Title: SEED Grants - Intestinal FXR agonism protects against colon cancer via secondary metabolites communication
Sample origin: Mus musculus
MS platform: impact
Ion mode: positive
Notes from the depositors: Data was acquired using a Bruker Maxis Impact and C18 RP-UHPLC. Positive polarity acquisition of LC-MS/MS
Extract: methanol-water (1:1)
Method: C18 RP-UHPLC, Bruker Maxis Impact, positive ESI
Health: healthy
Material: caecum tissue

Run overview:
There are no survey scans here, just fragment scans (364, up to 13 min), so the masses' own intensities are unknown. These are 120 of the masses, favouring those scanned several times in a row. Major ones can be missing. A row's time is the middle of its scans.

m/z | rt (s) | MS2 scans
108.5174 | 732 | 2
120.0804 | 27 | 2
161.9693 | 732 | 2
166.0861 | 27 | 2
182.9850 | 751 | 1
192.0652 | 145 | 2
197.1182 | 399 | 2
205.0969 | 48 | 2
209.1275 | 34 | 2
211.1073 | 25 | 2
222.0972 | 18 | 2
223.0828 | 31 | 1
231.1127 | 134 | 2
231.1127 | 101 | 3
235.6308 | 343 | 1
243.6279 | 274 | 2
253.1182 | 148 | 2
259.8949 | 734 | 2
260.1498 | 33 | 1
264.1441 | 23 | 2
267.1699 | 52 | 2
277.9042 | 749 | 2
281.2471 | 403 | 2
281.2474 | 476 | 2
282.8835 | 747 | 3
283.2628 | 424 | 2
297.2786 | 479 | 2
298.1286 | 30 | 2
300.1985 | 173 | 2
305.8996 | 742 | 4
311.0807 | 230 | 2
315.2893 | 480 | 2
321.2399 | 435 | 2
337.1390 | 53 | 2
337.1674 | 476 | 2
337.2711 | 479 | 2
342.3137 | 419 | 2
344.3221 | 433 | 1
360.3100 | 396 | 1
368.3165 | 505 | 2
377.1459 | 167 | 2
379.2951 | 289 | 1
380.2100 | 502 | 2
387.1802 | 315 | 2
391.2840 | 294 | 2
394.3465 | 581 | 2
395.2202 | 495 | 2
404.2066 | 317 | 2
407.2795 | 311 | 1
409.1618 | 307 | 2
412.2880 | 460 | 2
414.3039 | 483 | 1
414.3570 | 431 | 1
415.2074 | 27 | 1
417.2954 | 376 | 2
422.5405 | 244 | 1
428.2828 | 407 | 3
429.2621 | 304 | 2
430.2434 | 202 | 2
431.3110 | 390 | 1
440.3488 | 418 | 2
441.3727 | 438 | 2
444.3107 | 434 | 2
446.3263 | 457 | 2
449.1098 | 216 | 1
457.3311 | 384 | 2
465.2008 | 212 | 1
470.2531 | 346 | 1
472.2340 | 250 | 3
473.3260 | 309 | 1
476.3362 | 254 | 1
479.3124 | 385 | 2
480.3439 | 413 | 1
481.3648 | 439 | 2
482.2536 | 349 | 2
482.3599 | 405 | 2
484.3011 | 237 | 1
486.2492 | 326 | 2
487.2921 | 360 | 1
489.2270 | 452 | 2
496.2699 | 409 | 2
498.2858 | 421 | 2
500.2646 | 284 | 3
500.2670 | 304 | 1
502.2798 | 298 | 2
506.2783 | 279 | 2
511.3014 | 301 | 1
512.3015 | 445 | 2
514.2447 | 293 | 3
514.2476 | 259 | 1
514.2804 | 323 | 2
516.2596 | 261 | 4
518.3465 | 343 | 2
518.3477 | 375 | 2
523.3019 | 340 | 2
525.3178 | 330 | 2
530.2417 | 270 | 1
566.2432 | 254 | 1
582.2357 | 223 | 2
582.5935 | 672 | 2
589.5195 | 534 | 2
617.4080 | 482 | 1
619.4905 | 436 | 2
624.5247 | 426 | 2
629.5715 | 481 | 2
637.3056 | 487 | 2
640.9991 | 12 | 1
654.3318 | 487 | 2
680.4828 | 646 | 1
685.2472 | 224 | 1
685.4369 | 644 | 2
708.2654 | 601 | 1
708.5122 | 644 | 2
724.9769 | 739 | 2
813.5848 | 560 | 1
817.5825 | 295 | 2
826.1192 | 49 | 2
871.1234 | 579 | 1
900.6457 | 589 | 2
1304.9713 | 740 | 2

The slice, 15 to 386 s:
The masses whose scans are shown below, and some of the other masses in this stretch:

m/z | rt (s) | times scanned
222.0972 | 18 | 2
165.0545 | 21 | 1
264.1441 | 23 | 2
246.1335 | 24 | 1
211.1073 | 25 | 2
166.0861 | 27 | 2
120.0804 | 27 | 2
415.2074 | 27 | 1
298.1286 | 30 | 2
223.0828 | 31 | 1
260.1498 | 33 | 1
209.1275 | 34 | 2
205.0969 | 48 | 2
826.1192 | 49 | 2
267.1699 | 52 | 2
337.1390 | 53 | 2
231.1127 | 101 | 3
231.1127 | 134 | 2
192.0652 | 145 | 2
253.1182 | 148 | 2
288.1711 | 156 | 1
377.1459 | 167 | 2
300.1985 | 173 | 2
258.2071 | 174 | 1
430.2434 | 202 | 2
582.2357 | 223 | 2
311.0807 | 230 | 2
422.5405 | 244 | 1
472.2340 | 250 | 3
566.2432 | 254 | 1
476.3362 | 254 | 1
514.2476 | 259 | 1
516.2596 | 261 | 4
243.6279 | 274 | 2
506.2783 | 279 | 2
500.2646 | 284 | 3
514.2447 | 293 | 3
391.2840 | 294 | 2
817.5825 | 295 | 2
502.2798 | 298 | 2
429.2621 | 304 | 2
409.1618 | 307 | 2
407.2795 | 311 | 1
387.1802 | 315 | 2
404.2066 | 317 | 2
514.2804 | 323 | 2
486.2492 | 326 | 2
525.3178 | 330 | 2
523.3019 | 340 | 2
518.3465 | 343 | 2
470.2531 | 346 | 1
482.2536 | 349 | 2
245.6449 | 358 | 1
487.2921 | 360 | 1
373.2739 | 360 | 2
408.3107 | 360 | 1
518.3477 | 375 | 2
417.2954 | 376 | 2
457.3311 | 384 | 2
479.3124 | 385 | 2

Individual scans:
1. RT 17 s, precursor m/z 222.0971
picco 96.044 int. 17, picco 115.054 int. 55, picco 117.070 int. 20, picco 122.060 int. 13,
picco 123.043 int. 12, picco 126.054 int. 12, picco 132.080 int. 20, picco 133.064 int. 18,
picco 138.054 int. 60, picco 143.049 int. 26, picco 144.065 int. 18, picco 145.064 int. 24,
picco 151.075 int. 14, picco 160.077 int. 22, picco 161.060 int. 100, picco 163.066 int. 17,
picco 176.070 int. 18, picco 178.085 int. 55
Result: Ion C8H16NO6+, likely [M+H]+ of C8H15NO6; structure open. Some main peaks are unassigned, so the spectrum may be mixed.

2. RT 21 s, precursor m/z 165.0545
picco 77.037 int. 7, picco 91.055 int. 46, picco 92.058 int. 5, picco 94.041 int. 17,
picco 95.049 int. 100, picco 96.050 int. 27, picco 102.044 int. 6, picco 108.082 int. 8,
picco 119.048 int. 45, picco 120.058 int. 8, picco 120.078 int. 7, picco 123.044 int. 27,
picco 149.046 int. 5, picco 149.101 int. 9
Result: Ion formula C9H9O3+; adduct and structure open. A better scan would help confirm this. Estimated probability 0.98.
Peak formulas, by exact mass:
91.055 C7H7+ (loss of C2H2O3)
94.041 C6H6O+•
95.049 C6H7O+ (loss of C3H2O2)
123.044 C7H7O2+ (loss of C2H2O)

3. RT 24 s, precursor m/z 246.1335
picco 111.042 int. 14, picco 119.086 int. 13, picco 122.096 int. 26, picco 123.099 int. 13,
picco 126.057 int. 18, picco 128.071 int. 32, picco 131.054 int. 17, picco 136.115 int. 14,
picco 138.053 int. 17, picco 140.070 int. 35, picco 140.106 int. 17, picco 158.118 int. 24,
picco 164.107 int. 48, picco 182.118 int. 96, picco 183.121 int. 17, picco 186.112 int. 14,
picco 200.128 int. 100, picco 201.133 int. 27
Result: Tentatively CC(C)CC(C(=O)O)N1CC(O)CC1C(=O)O or a related isomer (C11H19NO5, [M+H]+). Estimated probability 0.50. Likely class: Carboxylic acids and derivatives.
Chance of each structure for C11H19NO5 [M+H]+:
0.41 CC(C)CC(C(=O)O)N1CC(O)CC1C(=O)O
0.03 CC(=O)C(CCC(=O)O)NC(C(=O)O)C(C)C (in silico)
0.56 something else
Peak formulas, by exact mass:
119.086 C9H11+
122.096 C8H12N+ (loss of C3H8O5)
128.071 C6H10NO2+ (loss of C5H10O3)
140.070 C7H10NO2+ (loss of C4H10O3)
140.106 C8H14NO+ (loss of C3H6O4)
158.118 C8H16NO2+ (loss of C3H4O3)
164.107 C10H14NO+
182.118 C10H16NO2+ (loss of CH2O2 + H2O)
186.112 C9H16NO3+ (loss of C2H4O2)
200.128 C10H18NO3+ (loss of CH2O2)

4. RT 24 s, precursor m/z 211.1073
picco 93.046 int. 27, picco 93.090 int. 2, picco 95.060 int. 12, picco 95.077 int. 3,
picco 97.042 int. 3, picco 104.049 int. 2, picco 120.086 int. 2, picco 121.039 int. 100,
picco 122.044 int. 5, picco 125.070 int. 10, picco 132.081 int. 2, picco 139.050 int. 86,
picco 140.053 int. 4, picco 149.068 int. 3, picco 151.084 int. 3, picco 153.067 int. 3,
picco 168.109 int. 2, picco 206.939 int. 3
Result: Ion C10H15N2O3+, likely [M+H]+ of C10H14N2O3; structure open. A better scan would help confirm this. Estimated probability 0.75.
Peak formulas, by exact mass:
95.060 C5H7N2+ (loss of C5H8O3)
121.039 C6H5N2O+ (loss of C4H10O2)
139.050 C6H7N2O2+ (loss of C4H8O)

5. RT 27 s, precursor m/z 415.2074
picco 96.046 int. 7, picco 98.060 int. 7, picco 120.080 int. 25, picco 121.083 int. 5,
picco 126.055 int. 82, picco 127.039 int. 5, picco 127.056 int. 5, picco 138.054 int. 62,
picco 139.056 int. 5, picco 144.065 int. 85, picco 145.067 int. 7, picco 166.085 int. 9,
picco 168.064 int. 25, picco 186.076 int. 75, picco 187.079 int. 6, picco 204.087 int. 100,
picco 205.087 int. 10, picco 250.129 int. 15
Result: Low-mass fragments fit 144.065 C6H10NO3+, 126.055 C6H8NO2+, 98.060 C5H8NO+.

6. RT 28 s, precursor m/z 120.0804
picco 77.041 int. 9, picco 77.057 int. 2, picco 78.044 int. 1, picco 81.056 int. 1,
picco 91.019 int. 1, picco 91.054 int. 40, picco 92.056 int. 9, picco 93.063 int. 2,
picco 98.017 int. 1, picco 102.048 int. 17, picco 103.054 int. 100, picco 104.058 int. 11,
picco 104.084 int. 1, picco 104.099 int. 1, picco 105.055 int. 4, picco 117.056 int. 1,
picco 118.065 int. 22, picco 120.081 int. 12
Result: Ion formula C8H10N+; adduct and structure open. A better scan would help confirm this. Estimated probability 0.98.
Peak formulas, by exact mass:
91.054 C7H7+ (loss of CH3N)
103.054 C8H7+ (loss of NH3)
120.081 precursor

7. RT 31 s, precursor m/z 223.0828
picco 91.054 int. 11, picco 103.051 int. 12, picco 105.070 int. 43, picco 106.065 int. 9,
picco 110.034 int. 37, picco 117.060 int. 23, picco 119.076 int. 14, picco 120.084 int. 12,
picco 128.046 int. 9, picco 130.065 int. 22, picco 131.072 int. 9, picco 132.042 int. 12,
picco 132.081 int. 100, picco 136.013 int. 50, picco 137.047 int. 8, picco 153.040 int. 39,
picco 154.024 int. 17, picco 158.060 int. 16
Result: Ion C9H11N4O3+, likely [M+H]+ of C9H10N4O3; structure open. A better scan would help confirm this. Estimated probability 0.88.
Peak formulas, by exact mass:
91.054 C7H7+ (loss of C2H4N4O3)
103.051 C3H7N2O2+ (loss of C6H4N2O)
106.065 C7H8N+ (loss of C2H3N3O3)
110.034 C4H4N3O+ (loss of C5H7NO2)
128.046 C4H6N3O2+ (loss of C5H5NO)
153.040 C5H5N4O2+ (loss of C4H6O)
154.024 C5H4N3O3+ (loss of C4H7N)

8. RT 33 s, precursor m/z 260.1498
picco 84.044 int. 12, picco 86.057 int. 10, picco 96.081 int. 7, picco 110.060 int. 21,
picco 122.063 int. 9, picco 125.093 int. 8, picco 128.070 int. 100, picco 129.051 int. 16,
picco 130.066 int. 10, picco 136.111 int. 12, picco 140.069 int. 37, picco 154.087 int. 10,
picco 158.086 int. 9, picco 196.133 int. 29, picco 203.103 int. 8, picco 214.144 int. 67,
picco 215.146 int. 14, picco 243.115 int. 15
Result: Best ion formula, uncertain: C12H22NO5+. Estimated probability 0.54.
Peak formulas, by exact mass:
84.044 C4H6NO+ (loss of C8H16O4)
96.081 C6H10N+ (loss of C6H12O5)
110.060 C6H8NO+ (loss of C6H14O4)
128.070 C6H10NO2+ (loss of C6H12O3)
130.066 C9H8N+
136.111 C9H14N+ (loss of C3H8O5)
196.133 C11H18NO2+ (loss of CH2O2 + H2O)
214.144 C11H20NO3+ (loss of CH2O2)

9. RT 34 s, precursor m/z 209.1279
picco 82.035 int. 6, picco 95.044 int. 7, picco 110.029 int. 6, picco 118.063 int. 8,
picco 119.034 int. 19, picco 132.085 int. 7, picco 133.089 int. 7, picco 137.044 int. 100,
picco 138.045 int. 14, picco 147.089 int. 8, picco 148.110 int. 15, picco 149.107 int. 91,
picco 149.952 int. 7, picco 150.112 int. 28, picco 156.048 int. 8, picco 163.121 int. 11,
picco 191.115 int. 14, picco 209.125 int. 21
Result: Best ion formula, uncertain: C11H17N2O2+. A better scan would help confirm this. Some main peaks are unassigned, so the spectrum may be mixed.

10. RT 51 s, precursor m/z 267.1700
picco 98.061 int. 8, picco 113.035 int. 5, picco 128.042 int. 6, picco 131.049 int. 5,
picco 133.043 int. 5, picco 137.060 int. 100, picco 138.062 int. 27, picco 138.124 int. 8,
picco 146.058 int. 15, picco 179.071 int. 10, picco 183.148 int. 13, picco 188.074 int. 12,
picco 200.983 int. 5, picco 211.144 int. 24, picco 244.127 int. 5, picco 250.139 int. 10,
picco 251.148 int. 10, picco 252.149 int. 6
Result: Ion C14H23N2O3+, likely [M+H]+ of C14H22N2O3; structure open. Estimated probability 0.80.
Peak formulas, by exact mass:
98.061 C5H8NO+ (loss of C9H15NO2)
113.035 C4H5N2O2+ (loss of C10H18O)
131.049 C9H7O+
137.060 C8H9O2+ (loss of C6H14N2O)
179.071 C10H11O3+ (loss of C4H12N2)
183.148 C10H19N2O+ (loss of C4H4O2)
211.144 C11H19N2O2+ (loss of C3H4O)

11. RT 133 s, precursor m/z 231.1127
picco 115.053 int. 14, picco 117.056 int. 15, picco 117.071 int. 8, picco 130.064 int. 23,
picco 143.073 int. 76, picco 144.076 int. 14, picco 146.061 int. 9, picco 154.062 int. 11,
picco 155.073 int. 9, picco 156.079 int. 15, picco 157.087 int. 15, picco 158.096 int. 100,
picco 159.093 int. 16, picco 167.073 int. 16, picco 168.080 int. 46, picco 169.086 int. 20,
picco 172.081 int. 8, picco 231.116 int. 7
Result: Likely Tetrahydroharman-3-carboxylic acid, CC1NC(C(=O)O)Cc2c1[nH]c1ccccc21 (C13H14N2O2, [M+H]+). A better scan would help confirm this. Estimated probability 0.80.
Chance of each structure for C13H14N2O2 [M+H]+:
0.80 Tetrahydroharman-3-carboxylic acid, CC1NC(C(=O)O)Cc2c1[nH]c1ccccc21
0.20 something else
Peak formulas, by exact mass:
115.053 C9H7+ (loss of C4H8N2O2)
143.073 C10H9N+•
146.061 C9H8NO+ (loss of C4H7NO)
158.096 C11H12N+ (loss of C2H3NO2)
167.073 C12H9N+•
168.080 C12H10N+ (loss of CH5NO2)

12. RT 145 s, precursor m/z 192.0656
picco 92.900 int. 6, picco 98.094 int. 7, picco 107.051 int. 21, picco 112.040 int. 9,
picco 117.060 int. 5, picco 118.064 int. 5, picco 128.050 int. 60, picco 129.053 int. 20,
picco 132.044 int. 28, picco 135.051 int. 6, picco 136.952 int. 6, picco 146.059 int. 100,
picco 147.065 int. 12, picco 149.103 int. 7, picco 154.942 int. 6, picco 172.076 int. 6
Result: Tentatively (2-oxo-2,3-dihydro-1H-indol-3-yl)acetic acid, O=C(O)CC1C(O)=Nc2ccccc21 (C10H9NO3, [M+H]+). A better scan would help confirm this. Estimated probability 0.59.
Chance of each structure for C10H9NO3 [M+H]+:
0.59 (2-oxo-2,3-dihydro-1H-indol-3-yl)acetic acid, O=C(O)CC1C(O)=Nc2ccccc21
0.08 3-(2-hydroxyacetyl)-1,3-dihydroindol-2-one, O=C(CO)C1C(=O)Nc2ccccc21
0.33 something else
Peak formulas, by exact mass:
112.040 C5H6NO2+ (loss of C5H4O)
128.050 C9H6N+ (loss of CH2O2 + H2O)
132.044 C8H6NO+ (loss of C2H4O2)
146.059 C9H8NO+ (loss of CH2O2)

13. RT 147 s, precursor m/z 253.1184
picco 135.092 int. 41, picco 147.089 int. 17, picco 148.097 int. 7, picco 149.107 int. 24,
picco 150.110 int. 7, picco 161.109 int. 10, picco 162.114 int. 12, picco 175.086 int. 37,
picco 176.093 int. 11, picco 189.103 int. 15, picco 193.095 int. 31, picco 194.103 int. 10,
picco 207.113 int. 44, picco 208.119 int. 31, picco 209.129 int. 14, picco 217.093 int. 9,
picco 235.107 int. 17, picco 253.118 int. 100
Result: Tentatively 3-ethyl-2,5-pyrazinedipropanoic acid, CCc1nc(CCC(=O)O)cnc1CCC(=O)O (C12H16N2O4, [M+H]+). Estimated probability 0.54.
Chance of each structure for C12H16N2O4 [M+H]+:
0.54 3-ethyl-2,5-pyrazinedipropanoic acid, CCc1nc(CCC(=O)O)cnc1CCC(=O)O
0.11 Cc1nc(CCC(=O)O)c(C)nc1CCC(=O)O
0.35 something else
Peak formulas, by exact mass:
148.097 C6H14NO3+ (loss of C6H3NO)
149.107 C9H13N2+ (loss of C3H4O4)
162.114 C10H14N2+•
175.086 C10H11N2O+ (loss of C2H6O3)
176.093 C10H12N2O+•
207.113 C11H15N2O2+ (loss of CH2O2)
208.119 C11H16N2O2+•
209.129 C11H17N2O2+ (loss of CO2)
235.107 C12H15N2O3+ (loss of H2O)
253.118 precursor

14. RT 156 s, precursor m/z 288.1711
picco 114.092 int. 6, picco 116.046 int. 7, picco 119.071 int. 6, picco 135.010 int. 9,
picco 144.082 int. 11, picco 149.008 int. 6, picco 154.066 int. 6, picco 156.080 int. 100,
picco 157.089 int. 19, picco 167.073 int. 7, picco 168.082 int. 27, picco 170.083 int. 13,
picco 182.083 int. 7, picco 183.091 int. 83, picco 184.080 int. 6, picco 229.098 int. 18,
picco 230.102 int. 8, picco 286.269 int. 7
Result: Best ion formula, uncertain: C16H22N3O2+. Estimated probability 0.62.
Peak formulas, by exact mass:
116.046 C3H6N3O2+ (loss of C13H16)
156.080 C11H10N+ (loss of C5H12N2O2)
157.089 C11H11N+•
170.083 C11H10N2+•
183.091 C12H11N2+ (loss of C4H11NO2)
229.098 C13H13N2O2+ (loss of C3H9N)

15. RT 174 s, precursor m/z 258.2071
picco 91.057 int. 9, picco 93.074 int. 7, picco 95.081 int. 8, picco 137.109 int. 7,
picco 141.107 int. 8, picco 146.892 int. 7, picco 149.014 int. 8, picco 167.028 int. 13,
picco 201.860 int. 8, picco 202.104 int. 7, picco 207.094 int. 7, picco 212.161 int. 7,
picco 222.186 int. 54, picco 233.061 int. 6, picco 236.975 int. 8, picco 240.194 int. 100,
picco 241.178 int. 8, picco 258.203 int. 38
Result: Best ion formula, uncertain: C14H28NO3+.

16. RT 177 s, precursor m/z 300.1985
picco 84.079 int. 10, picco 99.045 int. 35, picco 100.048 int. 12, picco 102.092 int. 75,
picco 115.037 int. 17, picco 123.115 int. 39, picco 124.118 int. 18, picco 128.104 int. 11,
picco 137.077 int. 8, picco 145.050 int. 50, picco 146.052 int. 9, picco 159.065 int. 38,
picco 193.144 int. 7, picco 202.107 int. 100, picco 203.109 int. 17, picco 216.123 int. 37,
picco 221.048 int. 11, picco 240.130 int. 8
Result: Likely magnesium adduct ion: MgC12H31NO4Na+. Estimated probability 0.56.

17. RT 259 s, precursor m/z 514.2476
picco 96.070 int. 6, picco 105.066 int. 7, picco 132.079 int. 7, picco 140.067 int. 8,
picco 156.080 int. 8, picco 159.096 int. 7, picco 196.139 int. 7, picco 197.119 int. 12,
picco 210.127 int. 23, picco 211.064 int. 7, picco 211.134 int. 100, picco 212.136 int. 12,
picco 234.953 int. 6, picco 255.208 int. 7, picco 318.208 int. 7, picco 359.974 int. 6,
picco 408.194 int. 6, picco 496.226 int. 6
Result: Low-mass fragments fit 156.080 C11H10N+, 105.066 C3H9N2O2+.

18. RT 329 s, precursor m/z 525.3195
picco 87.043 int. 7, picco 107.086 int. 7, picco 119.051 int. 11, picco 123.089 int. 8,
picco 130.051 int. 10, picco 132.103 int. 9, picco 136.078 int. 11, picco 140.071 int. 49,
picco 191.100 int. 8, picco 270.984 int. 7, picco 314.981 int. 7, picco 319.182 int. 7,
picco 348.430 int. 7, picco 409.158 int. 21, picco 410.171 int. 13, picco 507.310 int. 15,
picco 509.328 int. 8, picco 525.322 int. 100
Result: Losses from the precursor: H2O to 507.310. Low-mass fragments fit 140.071 C7H10NO2+.

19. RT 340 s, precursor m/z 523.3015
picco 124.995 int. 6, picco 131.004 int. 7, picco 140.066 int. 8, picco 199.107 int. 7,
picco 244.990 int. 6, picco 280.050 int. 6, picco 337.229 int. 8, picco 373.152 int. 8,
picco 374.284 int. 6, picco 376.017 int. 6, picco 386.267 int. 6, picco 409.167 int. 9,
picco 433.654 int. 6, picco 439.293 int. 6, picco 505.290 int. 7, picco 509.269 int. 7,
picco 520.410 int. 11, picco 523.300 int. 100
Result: Best ion formula, uncertain: C30H44NaO6+. A better scan would help confirm this.

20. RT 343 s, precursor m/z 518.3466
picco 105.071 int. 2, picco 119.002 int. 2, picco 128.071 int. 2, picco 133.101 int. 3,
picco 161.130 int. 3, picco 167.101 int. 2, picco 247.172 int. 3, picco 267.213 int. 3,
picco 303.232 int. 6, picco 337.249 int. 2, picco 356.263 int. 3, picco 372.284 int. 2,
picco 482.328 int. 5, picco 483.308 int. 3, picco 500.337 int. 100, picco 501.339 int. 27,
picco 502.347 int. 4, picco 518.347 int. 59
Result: Best ion formula, uncertain: C30H48NO6+. Estimated probability 0.51.
Peak formulas, by exact mass:
303.232 C20H31O2+
500.337 C30H46NO5+ (loss of H2O)
518.347 precursor

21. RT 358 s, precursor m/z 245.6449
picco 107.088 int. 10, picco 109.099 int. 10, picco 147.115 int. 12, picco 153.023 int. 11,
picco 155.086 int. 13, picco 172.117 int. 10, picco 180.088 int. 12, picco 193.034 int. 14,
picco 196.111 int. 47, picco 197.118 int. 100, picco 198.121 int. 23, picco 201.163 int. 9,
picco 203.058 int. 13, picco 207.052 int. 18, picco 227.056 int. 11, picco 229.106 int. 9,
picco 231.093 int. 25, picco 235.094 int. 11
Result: No annotation.

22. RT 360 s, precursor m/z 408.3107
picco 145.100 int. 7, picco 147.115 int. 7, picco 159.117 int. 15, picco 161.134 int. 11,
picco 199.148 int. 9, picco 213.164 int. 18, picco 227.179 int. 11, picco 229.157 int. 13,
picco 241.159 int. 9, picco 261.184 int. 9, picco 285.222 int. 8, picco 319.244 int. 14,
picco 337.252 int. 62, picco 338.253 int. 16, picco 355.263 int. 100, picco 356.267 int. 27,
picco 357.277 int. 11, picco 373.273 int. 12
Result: Tentatively 7alpha-hydroxy-3-oxo-5beta-cholan-24-oate, CC(CCC(=O)O)C1CCC2C3C(O)CC4CC(=O)CCC4(C)C3CCC12C or a related isomer (C24H38O4, [M+NH4]+). Estimated probability 0.67.
Chance of each structure for C24H38O4 [M+NH4]+:
0.41 7alpha-hydroxy-3-oxo-5beta-cholan-24-oate, CC(CCC(=O)O)C1CCC2C3C(O)CC4CC(=O)CCC4(C)C3CCC12C
0.24 12alpha-hydroxy-3-oxo-5beta-cholan-24-oate, CC(CCC(=O)O)C1CCC2C3CCC4CC(=O)CCC4(C)C3CC(O)C12C
0.06 3beta-Hydroxy-11-oxo-5beta-cholan-24-oic Acid, CC(CCC(=O)O)C1CCC2C3CCC4CC(O)CCC4(C)C3C(=O)CC12C
0.05 CC(CCC(=O)O)C1CCC2C3CC(=O)C4CC(O)CCC4(C)C3CCC12C
0.24 something else
Peak formulas, by exact mass:
145.100 C11H13+
159.117 C12H15+
199.148 C15H19+
213.164 C16H21+
261.184 C17H25O2+ (loss of C7H17NO2)
337.252 C24H33O+
355.263 C24H35O2+ (loss of 2 H2O + NH3)
373.273 C24H37O3+ (loss of H2O + NH3)

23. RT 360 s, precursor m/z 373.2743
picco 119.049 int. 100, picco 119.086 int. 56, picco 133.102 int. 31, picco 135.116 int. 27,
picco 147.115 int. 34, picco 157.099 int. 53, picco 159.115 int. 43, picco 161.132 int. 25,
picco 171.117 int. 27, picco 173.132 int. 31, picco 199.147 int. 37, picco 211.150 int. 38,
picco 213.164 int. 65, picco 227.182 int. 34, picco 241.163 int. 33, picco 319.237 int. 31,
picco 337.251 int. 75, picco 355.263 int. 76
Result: Comes out with scan 22, and together they fit one molecule, C24H38O4, as [M+NH4]+ there and [M+H-H2O]+ here. So this ion is probably C24H37O3+.

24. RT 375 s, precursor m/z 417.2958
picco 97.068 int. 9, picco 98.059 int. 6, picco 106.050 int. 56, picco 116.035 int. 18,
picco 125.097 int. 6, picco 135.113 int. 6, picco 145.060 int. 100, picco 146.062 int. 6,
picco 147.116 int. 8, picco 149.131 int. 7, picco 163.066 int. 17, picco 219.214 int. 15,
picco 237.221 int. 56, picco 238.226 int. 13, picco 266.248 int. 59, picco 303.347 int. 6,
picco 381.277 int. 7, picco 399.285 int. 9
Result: Ion C21H41N2O6+, likely [M+H]+ of C21H40N2O6; structure open. A better scan would help confirm this. Estimated probability 0.81.
Chance of each structure for C21H40N2O6 [M+H]+:
0.12 CCCCCCCCCCCCCC(O)CC(=O)NCC(=O)NC(CO)C(=O)O (in silico)
0.05 CC(C)CCCCCCCCCCC(O)CC(=O)NCC(=O)NC(CO)C(=O)O (in silico)
0.83 something else
Peak formulas, by exact mass:
106.050 C3H8NO3+
125.097 C8H13O+
135.113 C5H15N2O2+
145.060 C5H9N2O3+
147.116 C11H15+
149.131 C11H17+
237.221 C16H29O+ (loss of C5H12N2O5)
266.248 C17H32NO+ (loss of C4H9NO5)
399.285 C21H39N2O5+ (loss of H2O)

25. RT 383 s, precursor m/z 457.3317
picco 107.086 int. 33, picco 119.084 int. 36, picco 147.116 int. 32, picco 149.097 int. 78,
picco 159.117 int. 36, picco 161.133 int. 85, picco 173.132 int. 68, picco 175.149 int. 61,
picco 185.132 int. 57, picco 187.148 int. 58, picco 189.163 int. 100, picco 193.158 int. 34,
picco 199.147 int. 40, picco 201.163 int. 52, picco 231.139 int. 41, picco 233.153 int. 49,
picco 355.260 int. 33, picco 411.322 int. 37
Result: Ion C29H45O4+, likely [M+H]+ of C29H44O4; structure open. Estimated probability 0.84.
Chance of each structure for C29H44O4 [M+H]+:
0.11 30-Norhederagenin, C=C1CCC2(C(=O)O)CCC3(C)C(=CCC4C5(C)CCC(O)C(C)(CO)C5CCC43C)C2C1
0.04 CC(C)=CCCC1=C2C(CC3(C)C2CC(O)C2C4(C)CCC(O)C(C)C4CCC23C)OC1=O
0.85 something else
Peak formulas, by exact mass:
107.086 C8H11+
119.084 C9H11+
147.116 C11H15+
149.097 C10H13O+
159.117 C12H15+
161.133 C12H17+
173.132 C13H17+
175.149 C13H19+
185.132 C14H17+
187.148 C14H19+
189.163 C14H21+
193.158 C13H21O+
199.147 C15H19+
201.163 C15H21+
233.153 C15H21O2+

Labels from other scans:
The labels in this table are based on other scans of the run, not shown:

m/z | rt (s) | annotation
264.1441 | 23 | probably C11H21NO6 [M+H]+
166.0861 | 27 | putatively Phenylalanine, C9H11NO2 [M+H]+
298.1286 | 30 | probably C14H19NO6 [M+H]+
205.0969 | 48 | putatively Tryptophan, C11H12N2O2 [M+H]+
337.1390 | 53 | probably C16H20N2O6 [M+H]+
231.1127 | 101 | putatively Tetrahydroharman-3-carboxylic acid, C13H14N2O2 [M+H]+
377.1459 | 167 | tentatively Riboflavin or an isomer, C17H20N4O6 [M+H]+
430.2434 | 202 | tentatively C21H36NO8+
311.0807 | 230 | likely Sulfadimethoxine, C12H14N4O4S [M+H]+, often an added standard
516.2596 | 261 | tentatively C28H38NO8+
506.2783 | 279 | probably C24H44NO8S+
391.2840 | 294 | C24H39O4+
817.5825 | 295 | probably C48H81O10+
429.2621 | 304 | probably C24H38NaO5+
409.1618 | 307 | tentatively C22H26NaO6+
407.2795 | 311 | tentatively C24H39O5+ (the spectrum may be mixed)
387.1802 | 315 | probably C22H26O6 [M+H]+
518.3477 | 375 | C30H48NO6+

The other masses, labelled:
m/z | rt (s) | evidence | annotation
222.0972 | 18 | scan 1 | probably C8H15NO6 [M+H]+ (the spectrum may be mixed)
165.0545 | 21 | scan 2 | probably C9H9O3+
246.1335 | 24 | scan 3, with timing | tentatively CC(C)CC(C(=O)O)N1CC(O)CC1C(=O)O or an isomer, C11H19NO5 [M+H]+, though it may just be [M+H-H2O]+ of the molecule that gives 264.1441 (C11H21NO6)
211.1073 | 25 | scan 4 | probably C10H14N2O3 [M+H]+
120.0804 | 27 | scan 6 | probably C8H10N+
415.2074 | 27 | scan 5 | unlabelled
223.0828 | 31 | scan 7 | probably C9H10N4O3 [M+H]+
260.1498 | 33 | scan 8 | tentatively C12H22NO5+
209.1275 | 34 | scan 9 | tentatively C11H17N2O2+ (the spectrum may be mixed)
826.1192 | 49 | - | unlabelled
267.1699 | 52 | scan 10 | probably C14H22N2O3 [M+H]+
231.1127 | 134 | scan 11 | likely Tetrahydroharman-3-carboxylic acid, C13H14N2O2 [M+H]+
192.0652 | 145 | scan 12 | tentatively (2-oxo-2,3-dihydro-1H-indol-3-yl)acetic acid, C10H9NO3 [M+H]+
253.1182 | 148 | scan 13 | tentatively 3-ethyl-2,5-pyrazinedipropanoic acid, C12H16N2O4 [M+H]+
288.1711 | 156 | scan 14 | tentatively C16H22N3O2+
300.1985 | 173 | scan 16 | probably a magnesium adduct ion
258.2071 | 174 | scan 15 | tentatively C14H28NO3+
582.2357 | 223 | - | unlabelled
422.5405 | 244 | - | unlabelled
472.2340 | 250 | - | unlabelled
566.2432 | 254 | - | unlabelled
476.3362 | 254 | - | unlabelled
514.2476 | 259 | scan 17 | unlabelled
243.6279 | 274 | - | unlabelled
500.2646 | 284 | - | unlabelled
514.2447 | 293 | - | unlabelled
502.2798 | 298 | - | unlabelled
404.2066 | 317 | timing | probably [M+NH4]+ of the molecule that gives 387.1802 (C22H26O6)
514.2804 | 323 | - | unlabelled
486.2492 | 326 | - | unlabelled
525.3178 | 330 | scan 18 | unlabelled
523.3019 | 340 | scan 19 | tentatively C30H44NaO6+
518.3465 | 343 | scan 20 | tentatively C30H48NO6+
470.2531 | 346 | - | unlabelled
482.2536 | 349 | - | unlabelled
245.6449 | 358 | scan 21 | unlabelled
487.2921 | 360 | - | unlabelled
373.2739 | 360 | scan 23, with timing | probably [M+H-H2O]+ of the molecule that gives 408.3107 (tentatively 7alpha-hydroxy-3-oxo-5beta-cholan-24-oate or an isomer)
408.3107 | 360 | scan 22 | tentatively 7alpha-hydroxy-3-oxo-5beta-cholan-24-oate or an isomer, C24H38O4 [M+NH4]+
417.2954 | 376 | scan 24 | probably C21H40N2O6 [M+H]+
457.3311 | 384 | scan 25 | probably C29H44O4 [M+H]+
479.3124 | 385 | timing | probably [M+Na]+ of the molecule that gives 457.3311 (C29H44O4)

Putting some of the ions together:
- At 315 s, 2 masses probably come from one molecule, C22H26O6: 387.1802 [M+H]+ and 404.2066 [M+NH4]+.
- At 360 s, 2 masses probably come from one molecule, tentatively 7alpha-hydroxy-3-oxo-5beta-cholan-24-oate or an isomer (C24H38O4): 408.3107 [M+NH4]+ and 373.2739 [M+H-H2O]+.
- At 384 s, 2 masses probably come from one molecule, C29H44O4: 457.3311 [M+H]+ and 479.3124 [M+Na]+.